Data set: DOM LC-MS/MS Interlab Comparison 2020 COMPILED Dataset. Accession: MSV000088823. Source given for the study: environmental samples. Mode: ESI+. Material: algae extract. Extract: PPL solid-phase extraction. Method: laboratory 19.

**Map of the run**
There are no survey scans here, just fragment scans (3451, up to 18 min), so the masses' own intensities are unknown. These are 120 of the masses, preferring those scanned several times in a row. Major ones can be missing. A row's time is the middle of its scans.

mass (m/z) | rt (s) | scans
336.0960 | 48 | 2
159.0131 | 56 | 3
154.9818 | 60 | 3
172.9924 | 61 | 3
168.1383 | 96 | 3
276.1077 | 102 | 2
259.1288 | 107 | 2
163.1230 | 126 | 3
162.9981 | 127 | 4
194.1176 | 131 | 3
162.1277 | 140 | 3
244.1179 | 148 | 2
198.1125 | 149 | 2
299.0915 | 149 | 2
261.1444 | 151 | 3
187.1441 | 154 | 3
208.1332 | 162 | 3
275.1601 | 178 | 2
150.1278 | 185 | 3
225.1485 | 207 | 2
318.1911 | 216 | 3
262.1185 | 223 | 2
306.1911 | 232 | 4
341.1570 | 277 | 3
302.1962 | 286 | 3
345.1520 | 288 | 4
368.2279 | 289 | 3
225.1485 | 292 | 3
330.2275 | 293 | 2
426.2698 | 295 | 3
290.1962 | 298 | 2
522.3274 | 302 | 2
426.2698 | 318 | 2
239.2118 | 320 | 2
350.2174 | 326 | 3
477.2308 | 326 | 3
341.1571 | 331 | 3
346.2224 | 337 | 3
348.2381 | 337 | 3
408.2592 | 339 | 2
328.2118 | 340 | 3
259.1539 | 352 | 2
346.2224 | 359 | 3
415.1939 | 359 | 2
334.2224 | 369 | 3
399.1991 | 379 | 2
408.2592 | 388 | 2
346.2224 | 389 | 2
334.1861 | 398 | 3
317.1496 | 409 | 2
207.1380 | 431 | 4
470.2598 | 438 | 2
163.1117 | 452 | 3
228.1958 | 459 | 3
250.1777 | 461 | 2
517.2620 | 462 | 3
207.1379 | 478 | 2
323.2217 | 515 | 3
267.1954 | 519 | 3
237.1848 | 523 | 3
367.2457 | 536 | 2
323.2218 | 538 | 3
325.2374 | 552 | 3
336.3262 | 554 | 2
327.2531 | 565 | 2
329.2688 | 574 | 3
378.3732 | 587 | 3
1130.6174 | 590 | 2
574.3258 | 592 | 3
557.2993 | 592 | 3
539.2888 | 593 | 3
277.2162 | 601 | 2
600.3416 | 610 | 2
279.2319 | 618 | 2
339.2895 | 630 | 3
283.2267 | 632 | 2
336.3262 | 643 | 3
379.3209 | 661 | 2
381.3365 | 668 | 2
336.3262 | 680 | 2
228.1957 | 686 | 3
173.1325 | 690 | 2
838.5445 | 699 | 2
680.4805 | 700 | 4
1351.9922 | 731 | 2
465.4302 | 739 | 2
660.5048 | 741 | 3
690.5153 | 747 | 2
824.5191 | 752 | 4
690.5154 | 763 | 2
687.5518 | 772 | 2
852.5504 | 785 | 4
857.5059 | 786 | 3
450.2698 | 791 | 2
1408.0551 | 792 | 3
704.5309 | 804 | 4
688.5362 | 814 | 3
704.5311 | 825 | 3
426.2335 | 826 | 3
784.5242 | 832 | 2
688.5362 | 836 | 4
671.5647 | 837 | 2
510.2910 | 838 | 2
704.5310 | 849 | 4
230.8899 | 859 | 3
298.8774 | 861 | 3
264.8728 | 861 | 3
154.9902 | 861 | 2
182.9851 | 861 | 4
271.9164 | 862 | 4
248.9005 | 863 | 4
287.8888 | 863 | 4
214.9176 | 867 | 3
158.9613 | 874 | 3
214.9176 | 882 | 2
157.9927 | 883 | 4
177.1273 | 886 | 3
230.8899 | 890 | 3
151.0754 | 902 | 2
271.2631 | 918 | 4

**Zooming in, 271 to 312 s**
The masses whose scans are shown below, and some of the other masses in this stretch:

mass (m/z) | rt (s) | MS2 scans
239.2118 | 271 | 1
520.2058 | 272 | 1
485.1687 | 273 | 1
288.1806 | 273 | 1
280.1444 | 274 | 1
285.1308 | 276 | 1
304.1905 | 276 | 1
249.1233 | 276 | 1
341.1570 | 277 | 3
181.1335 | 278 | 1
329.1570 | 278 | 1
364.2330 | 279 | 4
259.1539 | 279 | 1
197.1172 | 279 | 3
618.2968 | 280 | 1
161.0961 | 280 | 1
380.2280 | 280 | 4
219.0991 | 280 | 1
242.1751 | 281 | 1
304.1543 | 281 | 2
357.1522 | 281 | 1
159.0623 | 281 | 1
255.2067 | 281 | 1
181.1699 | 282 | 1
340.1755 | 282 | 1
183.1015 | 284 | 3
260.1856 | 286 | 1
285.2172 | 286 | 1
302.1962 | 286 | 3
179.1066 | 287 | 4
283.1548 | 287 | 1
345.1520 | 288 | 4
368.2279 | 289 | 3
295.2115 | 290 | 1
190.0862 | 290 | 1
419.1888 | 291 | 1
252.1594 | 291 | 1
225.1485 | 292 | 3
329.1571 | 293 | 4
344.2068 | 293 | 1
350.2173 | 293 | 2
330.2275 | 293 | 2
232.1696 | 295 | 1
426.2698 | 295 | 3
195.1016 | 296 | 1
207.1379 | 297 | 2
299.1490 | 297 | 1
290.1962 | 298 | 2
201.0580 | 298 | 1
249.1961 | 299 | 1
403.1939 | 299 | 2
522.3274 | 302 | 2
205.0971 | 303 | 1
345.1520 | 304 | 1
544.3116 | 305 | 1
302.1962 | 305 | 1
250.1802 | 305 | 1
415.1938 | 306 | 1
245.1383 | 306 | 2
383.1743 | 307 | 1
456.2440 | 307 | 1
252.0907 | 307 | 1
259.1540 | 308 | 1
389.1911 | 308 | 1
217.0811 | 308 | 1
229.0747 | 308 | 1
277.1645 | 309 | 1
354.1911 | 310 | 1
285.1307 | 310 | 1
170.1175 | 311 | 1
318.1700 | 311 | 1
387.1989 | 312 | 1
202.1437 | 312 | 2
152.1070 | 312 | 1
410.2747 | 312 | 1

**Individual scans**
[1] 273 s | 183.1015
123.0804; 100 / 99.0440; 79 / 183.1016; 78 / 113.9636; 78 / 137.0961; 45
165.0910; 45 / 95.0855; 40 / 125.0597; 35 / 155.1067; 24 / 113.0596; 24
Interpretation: Ion C10H15O3+, likely [M+H]+ of C10H14O3; structure open. Confidence 0.82.
Peak assignments: 95.0855 = C7H11+ (C3H4O3 lost) | 99.0440 = C5H7O2+ (C5H8O lost) | 113.0596 = C6H9O2+ (C4H6O lost) | 125.0597 = C7H9O2+ (C3H6O lost) | 155.1067 = C9H15O2+ (CO lost) | 165.0910 = C10H13O2+ (H2O lost) | 183.1016 = precursor

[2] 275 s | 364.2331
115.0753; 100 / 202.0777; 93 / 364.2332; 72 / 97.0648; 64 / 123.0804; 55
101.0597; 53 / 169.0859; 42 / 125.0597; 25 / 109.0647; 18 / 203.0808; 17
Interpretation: Best ion formula, uncertain: C17H34NO7+. Confidence 0.62.
Peak assignments: 97.0648 = C6H9O+ | 101.0597 = C5H9O2+ | 109.0647 = C7H9O+ | 115.0753 = C6H11O2+ | 125.0597 = C7H9O2+ | 169.0859 = C9H13O3+ | 364.2332 = precursor

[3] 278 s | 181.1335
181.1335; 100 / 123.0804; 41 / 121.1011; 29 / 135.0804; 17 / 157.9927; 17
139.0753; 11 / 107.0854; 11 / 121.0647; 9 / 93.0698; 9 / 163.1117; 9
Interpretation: Best ion formula, uncertain: C10H17N2O+. Confidence 0.77.
Peak assignments: 93.0698 = C7H9+ (C3H8N2O lost) | 107.0854 = C8H11+ (C2H6N2O lost) | 121.0647 = C8H9O+ (C2H8N2 lost) | 135.0804 = C9H11O+ (CH6N2 lost) | 181.1335 = precursor

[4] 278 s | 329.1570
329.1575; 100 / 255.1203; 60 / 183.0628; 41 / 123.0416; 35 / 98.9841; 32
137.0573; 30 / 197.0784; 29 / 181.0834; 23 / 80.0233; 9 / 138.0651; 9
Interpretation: Ion C14H26NaO7+, likely [M+Na]+ of C14H26O7; structure open. Confidence 0.79.
Peak assignments: 123.0416 = C5H8NaO2+ | 137.0573 = C6H10NaO2+ | 181.0834 = C8H14NaO3+ | 183.0628 = C7H12NaO4+ | 197.0784 = C8H14NaO4+ | 255.1203 = C11H20NaO5+ (C3H6O2 lost) | 329.1575 = precursor

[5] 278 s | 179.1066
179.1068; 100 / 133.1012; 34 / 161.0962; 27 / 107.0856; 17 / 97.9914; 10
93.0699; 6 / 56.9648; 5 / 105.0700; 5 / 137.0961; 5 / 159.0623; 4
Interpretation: Ion C11H15O2+, likely [M+H]+ of C11H14O2; structure open. Confidence 0.75.
Peak assignments: 93.0699 = C7H9+ (C4H6O2 lost) | 105.0700 = C8H9+ (C3H6O2 lost) | 107.0856 = C8H11+ (C3H4O2 lost) | 133.1012 = C10H13+ (CH2O2 lost) | 161.0962 = C11H13O+ (H2O lost) | 179.1068 = precursor
Possible structures (probability): Loliolide, CC1(C)CC(O)CC2(C)OC(=O)C=C12 as [M+H-H2O]+, p=0.19 | 4a,7-dimethyl-6,8a-dihydro-5H-chromen-2-one, CC1=CC2OC(=O)C=CC2(C)CC1 as [M+H]+, p=0.04 | other, p=0.77

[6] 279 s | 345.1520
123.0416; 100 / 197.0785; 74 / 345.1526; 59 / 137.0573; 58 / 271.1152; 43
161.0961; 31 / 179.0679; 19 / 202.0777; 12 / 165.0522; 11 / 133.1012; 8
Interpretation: Ion C14H26NaO8+, likely [M+Na]+ of C14H26O8; structure open. Confidence 0.74.
Peak assignments: 123.0416 = C5H8NaO2+ | 133.1012 = C10H13+ | 137.0573 = C6H10NaO2+ | 161.0961 = C11H13O+ | 165.0522 = C7H10NaO3+ | 179.0679 = C8H12NaO3+ | 197.0785 = C8H14NaO4+ | 271.1152 = C11H20NaO6+ (C3H6O2 lost) | 345.1526 = precursor

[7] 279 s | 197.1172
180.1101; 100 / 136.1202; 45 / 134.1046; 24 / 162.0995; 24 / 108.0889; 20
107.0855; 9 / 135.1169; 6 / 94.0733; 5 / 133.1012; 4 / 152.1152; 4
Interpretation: The ion is C11H17O3+. A better scan would help confirm this. Much of the strong signal is not assigned to this ion.

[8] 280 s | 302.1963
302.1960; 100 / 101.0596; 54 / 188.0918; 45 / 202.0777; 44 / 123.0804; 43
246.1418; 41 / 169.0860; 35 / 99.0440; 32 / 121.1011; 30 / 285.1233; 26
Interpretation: Best ion formula, uncertain: C15H28NO5+. Confidence 0.84.
Peak assignments: 99.0440 = C5H7O2+ | 101.0596 = C5H9O2+ | 169.0860 = C9H13O3+ | 188.0918 = C8H14NO4+ | 302.1960 = precursor

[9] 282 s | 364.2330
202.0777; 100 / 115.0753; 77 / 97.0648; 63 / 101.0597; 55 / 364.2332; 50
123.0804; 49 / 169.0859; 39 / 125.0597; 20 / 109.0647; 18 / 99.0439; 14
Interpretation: Best ion formula, uncertain: C17H34NO7+. Confidence 0.62.
Peak assignments: 97.0648 = C6H9O+ | 99.0439 = C5H7O2+ | 101.0597 = C5H9O2+ | 109.0647 = C7H9O+ | 115.0753 = C6H11O2+ | 125.0597 = C7H9O2+ | 169.0859 = C9H13O3+ | 364.2332 = precursor

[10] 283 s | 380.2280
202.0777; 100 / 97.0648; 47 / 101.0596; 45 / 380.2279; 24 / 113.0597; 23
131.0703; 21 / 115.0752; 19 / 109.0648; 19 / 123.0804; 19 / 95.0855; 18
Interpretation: Ion C17H34NO8+, likely [M+NH4]+ of C17H30O8; structure open. Confidence 0.89.
Peak assignments: 95.0855 = C7H11+ | 97.0648 = C6H9O+ | 101.0596 = C5H9O2+ | 109.0648 = C7H9O+ | 113.0597 = C6H9O2+ | 115.0752 = C6H11O2+ | 131.0703 = C6H11O3+ | 380.2279 = precursor

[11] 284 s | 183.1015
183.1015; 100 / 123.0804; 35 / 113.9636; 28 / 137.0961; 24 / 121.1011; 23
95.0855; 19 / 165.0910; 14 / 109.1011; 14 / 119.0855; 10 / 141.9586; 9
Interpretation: Ion C10H15O3+, likely [M+H]+ of C10H14O3; structure open. Confidence 0.78.
Peak assignments: 95.0855 = C7H11+ (C3H4O3 lost) | 109.1011 = C8H13+ (C2H2O3 lost) | 119.0855 = C9H11+ (CH2O2 + H2O lost) | 165.0910 = C10H13O2+ (H2O lost) | 183.1015 = precursor

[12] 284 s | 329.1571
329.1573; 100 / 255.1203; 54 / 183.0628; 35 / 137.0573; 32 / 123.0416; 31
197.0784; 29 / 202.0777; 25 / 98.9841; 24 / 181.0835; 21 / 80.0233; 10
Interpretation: Ion C14H26NaO7+, likely [M+Na]+ of C14H26O7; structure open. Confidence 0.80.
Peak assignments: 123.0416 = C5H8NaO2+ | 137.0573 = C6H10NaO2+ | 181.0835 = C8H14NaO3+ | 183.0628 = C7H12NaO4+ | 197.0784 = C8H14NaO4+ | 255.1203 = C11H20NaO5+ (C3H6O2 lost) | 329.1573 = precursor

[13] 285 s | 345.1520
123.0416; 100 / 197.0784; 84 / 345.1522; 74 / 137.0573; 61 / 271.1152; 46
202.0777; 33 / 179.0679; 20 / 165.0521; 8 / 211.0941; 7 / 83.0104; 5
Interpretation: Ion C14H26NaO8+, likely [M+Na]+ of C14H26O8; structure open. Confidence 0.76.
Peak assignments: 83.0104 = C2H4NaO2+ | 123.0416 = C5H8NaO2+ | 137.0573 = C6H10NaO2+ | 165.0521 = C7H10NaO3+ | 179.0679 = C8H12NaO3+ | 197.0784 = C8H14NaO4+ | 211.0941 = C9H16NaO4+ | 271.1152 = C11H20NaO6+ (C3H6O2 lost) | 345.1522 = precursor

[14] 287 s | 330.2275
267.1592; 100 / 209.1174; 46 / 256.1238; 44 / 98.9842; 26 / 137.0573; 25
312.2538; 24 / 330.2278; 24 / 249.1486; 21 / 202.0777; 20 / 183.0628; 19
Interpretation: Ion C17H32NO5+, likely [M+NH4]+ of C17H28O5; structure open.

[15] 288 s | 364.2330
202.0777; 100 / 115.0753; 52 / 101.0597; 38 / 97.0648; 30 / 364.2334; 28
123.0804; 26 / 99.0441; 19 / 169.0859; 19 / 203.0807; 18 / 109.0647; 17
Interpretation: Best ion formula, uncertain: C17H34NO7+. Confidence 0.62.
Peak assignments: 97.0648 = C6H9O+ | 99.0441 = C5H7O2+ | 101.0597 = C5H9O2+ | 109.0647 = C7H9O+ | 115.0753 = C6H11O2+ | 169.0859 = C9H13O3+ | 364.2334 = precursor

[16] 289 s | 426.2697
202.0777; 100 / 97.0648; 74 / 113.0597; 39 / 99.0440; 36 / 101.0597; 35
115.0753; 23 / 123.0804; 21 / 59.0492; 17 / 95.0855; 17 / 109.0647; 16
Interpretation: Ion C19H40NO9+, likely [M+NH4]+ of C19H36O9; structure open. Confidence 0.78.
Peak assignments: 59.0492 = C3H7O+ | 95.0855 = C7H11+ | 97.0648 = C6H9O+ | 99.0440 = C5H7O2+ | 101.0597 = C5H9O2+ | 109.0647 = C7H9O+ | 113.0597 = C6H9O2+ | 115.0753 = C6H11O2+

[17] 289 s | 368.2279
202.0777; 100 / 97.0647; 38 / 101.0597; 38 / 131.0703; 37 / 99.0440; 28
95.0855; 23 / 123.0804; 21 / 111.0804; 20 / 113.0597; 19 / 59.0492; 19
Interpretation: Ion C16H34NO8+, likely [M+NH4]+ of C16H30O8; structure open. Confidence 0.82.
Peak assignments: 59.0492 = C3H7O+ | 95.0855 = C7H11+ | 97.0647 = C6H9O+ | 99.0440 = C5H7O2+ | 101.0597 = C5H9O2+ | 111.0804 = C7H11O+ | 113.0597 = C6H9O2+ | 131.0703 = C6H11O3+

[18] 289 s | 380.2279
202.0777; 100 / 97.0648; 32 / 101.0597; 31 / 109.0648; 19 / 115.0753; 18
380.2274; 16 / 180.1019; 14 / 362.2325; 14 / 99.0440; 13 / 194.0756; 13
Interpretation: Ion C17H34NO8+, likely [M+NH4]+ of C17H30O8; structure open. Confidence 0.88.
Peak assignments: 97.0648 = C6H9O+ | 99.0440 = C5H7O2+ | 101.0597 = C5H9O2+ | 109.0648 = C7H9O+ | 115.0753 = C6H11O2+ | 180.1019 = C10H14NO2+ | 380.2274 = precursor

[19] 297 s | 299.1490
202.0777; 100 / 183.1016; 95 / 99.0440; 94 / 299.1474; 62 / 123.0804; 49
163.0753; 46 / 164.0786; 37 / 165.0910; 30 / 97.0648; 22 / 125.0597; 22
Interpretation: Ion C15H23O6+, likely [M+H]+ of C15H22O6; structure open. Confidence 0.87.
Peak assignments: 97.0648 = C6H9O+ | 99.0440 = C5H7O2+ | 125.0597 = C7H9O2+ | 163.0753 = C10H11O2+ | 165.0910 = C10H13O2+ | 183.1016 = C10H15O3+ | 299.1474 = precursor

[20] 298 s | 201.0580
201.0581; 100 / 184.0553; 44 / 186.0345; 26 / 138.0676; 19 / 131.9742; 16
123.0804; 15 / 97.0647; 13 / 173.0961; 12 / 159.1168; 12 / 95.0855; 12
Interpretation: Ion C9H13O3S+, likely [M+H]+ of C9H12O3S; structure open. Confidence 0.97.
Peak assignments: 95.0855 = C7H11+ | 97.0647 = C6H9O+ | 138.0676 = C8H10O2+• | 184.0553 = C9H12O2S+• | 186.0345 = C8H10O3S+• | 201.0581 = precursor

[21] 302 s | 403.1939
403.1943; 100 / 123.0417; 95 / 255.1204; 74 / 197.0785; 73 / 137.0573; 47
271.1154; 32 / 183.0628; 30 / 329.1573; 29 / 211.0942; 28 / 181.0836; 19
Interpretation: Unknown.

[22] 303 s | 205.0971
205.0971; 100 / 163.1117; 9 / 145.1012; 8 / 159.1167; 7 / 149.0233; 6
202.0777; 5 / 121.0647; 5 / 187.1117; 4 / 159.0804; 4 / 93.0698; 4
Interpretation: Ion C11H13N2O2+, likely [M+H]+ of C11H12N2O2; structure open.

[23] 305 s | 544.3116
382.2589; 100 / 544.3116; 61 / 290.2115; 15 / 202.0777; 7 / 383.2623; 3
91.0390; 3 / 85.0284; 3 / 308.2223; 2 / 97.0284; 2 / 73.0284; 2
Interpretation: Best ion formula, uncertain: C27H46NO10+. Confidence 0.68.
Peak assignments: 290.2115 = C18H28NO2+ | 382.2589 = C21H36NO5+ | 544.3116 = precursor

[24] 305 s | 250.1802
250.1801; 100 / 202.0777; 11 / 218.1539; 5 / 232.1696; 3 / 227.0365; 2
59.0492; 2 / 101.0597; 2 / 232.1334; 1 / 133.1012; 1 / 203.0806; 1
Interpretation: Best ion formula, uncertain: C15H24NO2+.

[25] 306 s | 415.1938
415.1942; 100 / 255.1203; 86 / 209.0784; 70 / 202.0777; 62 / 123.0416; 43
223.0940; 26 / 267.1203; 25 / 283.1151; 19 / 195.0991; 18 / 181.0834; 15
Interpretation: Ion C18H32NaO9+, likely [M+Na]+ of C18H32O9; structure open. Confidence 0.75.
Peak assignments: 123.0416 = C5H8NaO2+ | 181.0834 = C8H14NaO3+ | 195.0991 = C9H16NaO3+ | 209.0784 = C9H14NaO4+ | 223.0940 = C10H16NaO4+ | 255.1203 = C11H20NaO5+ | 267.1203 = C12H20NaO5+ | 283.1151 = C12H20NaO6+ | 415.1942 = precursor

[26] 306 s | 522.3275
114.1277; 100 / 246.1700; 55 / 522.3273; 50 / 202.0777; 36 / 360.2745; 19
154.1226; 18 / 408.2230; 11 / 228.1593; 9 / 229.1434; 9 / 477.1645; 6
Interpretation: Best ion formula, uncertain: C25H48NO10+. Confidence 0.58.
Peak assignments: 114.1277 = C7H16N+ | 154.1226 = C9H16NO+ | 228.1593 = C12H22NO3+ | 229.1434 = C12H21O4+ | 246.1700 = C12H24NO4+ | 360.2745 = C19H38NO5+ | 408.2230 = C18H34NO9+ | 522.3273 = precursor

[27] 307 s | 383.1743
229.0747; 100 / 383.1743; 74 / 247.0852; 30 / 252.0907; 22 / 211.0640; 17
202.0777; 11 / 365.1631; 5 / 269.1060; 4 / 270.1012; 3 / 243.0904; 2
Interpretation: No confident match or formula.

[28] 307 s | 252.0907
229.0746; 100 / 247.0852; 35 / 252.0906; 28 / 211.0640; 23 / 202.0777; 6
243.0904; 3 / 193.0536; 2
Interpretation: Likely metal adduct ion. Confidence 0.65.

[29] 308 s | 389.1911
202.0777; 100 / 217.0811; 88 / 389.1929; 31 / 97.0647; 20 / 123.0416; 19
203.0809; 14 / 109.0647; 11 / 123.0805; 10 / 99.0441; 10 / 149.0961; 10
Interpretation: By mass alone: 149.0961 C10H13O+, 109.0647 C7H9O+, 99.0441 C5H7O2+, 97.0647 C6H9O+.

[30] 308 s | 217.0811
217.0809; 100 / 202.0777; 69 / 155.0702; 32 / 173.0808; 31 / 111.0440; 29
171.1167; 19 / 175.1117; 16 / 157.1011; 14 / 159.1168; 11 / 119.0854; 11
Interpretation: Best ion formula, uncertain: C8H13N2O5+. This spectrum alone may not be enough to confirm it.

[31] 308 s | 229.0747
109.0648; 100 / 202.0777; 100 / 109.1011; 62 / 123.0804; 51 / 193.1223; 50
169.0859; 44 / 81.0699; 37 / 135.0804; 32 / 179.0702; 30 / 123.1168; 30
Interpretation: By mass alone: 169.0859 C9H13O3+, 135.0804 C9H11O+, 109.1011 C8H13+, 109.0648 C7H9O+, 81.0699 C6H9+.

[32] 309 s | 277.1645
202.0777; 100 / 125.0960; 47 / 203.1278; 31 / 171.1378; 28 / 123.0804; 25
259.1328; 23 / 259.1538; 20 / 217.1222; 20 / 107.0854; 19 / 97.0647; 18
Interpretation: Ion C13H25O6+, likely [M+H]+ of C13H24O6; structure open. Confidence 0.96.
Peak assignments: 97.0647 = C6H9O+ | 107.0854 = C8H11+ | 171.1378 = C10H19O2+ | 203.1278 = C10H19O4+ (C3H6O2 lost) | 259.1538 = C13H23O5+ (H2O lost)

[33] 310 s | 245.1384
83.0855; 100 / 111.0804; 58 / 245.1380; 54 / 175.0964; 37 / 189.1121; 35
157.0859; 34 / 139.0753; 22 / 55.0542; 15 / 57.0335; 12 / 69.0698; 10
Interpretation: Precursor loses C6H10O5 to 83.0855. Ranked ion formulas (unconfirmed): C12H21O5+, score 0.82. The first would be C12H20O5 as [M+H]+. Assuming C12H21O5+: fragment formulas: 189.1121 C9H17O4+, 175.0964 C8H15O4+, 157.0859 C8H13O3+, 139.0753 C8H11O2+, 111.0804 C7H11O+, 83.0855 C6H11+, 69.0698 C5H9+, 57.0335 C3H5O+, 55.0542 C4H7+.

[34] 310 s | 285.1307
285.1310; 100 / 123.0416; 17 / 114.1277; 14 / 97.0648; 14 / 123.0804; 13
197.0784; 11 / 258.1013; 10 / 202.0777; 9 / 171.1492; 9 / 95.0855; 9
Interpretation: By mass alone: 114.1277 C7H16N+, 97.0648 C6H9O+, 95.0855 C7H11+.

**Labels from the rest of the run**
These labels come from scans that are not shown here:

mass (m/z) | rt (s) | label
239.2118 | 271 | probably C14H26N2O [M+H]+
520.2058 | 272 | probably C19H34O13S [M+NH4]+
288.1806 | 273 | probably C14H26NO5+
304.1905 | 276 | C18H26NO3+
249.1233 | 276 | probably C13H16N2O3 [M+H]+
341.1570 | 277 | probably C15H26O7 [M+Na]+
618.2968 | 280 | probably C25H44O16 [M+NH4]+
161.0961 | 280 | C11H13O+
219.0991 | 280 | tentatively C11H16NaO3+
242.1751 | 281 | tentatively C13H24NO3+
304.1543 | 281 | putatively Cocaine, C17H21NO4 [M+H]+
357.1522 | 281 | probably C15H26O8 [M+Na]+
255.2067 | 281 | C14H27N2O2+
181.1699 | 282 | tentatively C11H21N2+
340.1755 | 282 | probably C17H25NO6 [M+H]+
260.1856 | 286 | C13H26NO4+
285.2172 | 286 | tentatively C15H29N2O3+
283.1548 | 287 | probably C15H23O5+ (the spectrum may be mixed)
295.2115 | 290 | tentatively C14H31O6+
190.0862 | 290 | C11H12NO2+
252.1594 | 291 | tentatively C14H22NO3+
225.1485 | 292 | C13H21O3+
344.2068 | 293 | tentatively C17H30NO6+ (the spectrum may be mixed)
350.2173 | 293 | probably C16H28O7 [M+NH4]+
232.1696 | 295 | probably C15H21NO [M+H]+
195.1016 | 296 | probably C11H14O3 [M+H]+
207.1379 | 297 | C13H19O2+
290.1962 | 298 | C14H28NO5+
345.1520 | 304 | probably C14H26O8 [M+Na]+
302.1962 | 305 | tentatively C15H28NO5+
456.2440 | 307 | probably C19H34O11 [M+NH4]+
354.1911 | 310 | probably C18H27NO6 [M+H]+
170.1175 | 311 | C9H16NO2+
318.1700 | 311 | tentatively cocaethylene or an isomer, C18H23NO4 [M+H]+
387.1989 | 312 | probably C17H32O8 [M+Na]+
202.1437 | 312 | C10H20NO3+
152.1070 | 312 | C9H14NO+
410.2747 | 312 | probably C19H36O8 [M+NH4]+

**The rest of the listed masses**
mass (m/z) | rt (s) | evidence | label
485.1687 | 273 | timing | probably [M+H-H2O]+ of the molecule that gives 520.2058 (C19H34O13S)
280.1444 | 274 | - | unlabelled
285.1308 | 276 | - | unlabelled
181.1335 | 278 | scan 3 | tentatively C10H17N2O+
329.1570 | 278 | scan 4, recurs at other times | probably C14H26O7 [M+Na]+ (perhaps background, or a peak's tail)
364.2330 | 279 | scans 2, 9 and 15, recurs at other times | tentatively C17H34NO7+ (perhaps background, or a peak's tail)
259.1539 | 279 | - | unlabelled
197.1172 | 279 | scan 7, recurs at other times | probably C11H17O3+ (the spectrum may be mixed) (perhaps background, or a peak's tail)
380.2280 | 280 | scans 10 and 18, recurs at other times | probably C17H30O8 [M+NH4]+ (perhaps background, or a peak's tail)
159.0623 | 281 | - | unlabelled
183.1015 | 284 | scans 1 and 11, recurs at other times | probably C10H14O3 [M+H]+ (perhaps background, or a peak's tail)
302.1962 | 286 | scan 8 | tentatively C15H28NO5+
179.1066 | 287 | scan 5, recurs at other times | probably C11H14O2 [M+H]+ (perhaps background, or a peak's tail)
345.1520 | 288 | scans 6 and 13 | probably C14H26O8 [M+Na]+
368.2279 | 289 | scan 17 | probably C16H30O8 [M+NH4]+
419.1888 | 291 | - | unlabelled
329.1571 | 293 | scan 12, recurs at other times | probably C14H26O7 [M+Na]+ (perhaps background, or a peak's tail)
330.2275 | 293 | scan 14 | probably C17H28O5 [M+NH4]+
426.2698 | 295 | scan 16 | probably C19H36O9 [M+NH4]+
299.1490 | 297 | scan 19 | probably C15H22O6 [M+H]+
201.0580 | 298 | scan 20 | probably C9H12O3S [M+H]+
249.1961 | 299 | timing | probably [M+NH4]+ of the molecule that gives 232.1696 (C15H21NO)
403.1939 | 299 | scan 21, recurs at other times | unlabelled (perhaps background, or a peak's tail)
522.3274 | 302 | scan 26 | tentatively C25H48NO10+
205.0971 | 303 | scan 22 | probably C11H12N2O2 [M+H]+
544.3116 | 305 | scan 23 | tentatively C27H46NO10+
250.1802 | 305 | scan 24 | tentatively C15H24NO2+
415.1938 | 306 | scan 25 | probably C18H32O9 [M+Na]+
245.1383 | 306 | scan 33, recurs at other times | unlabelled (perhaps background, or a peak's tail)
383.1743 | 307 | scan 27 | unlabelled
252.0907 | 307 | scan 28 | probably a metal adduct ion
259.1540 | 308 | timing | probably [M+H-H2O]+ of the molecule that gives 277.1645 (C13H24O6)
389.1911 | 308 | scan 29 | unlabelled
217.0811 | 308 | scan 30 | tentatively C8H13N2O5+
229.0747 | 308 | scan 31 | unlabelled
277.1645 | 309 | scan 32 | probably C13H24O6 [M+H]+
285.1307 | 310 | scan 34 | unlabelled

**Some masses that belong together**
- At 272 s, 2 masses probably come from one molecule, C19H34O13S: 520.2058 [M+NH4]+ and 485.1687 [M+H-H2O]+.
- At 295 s, 2 masses probably come from one molecule, C15H21NO: 232.1696 [M+H]+ and 249.1961 [M+NH4]+.
- At 309 s, 2 masses probably come from one molecule, C13H24O6: 277.1645 [M+H]+ and 259.1540 [M+H-H2O]+.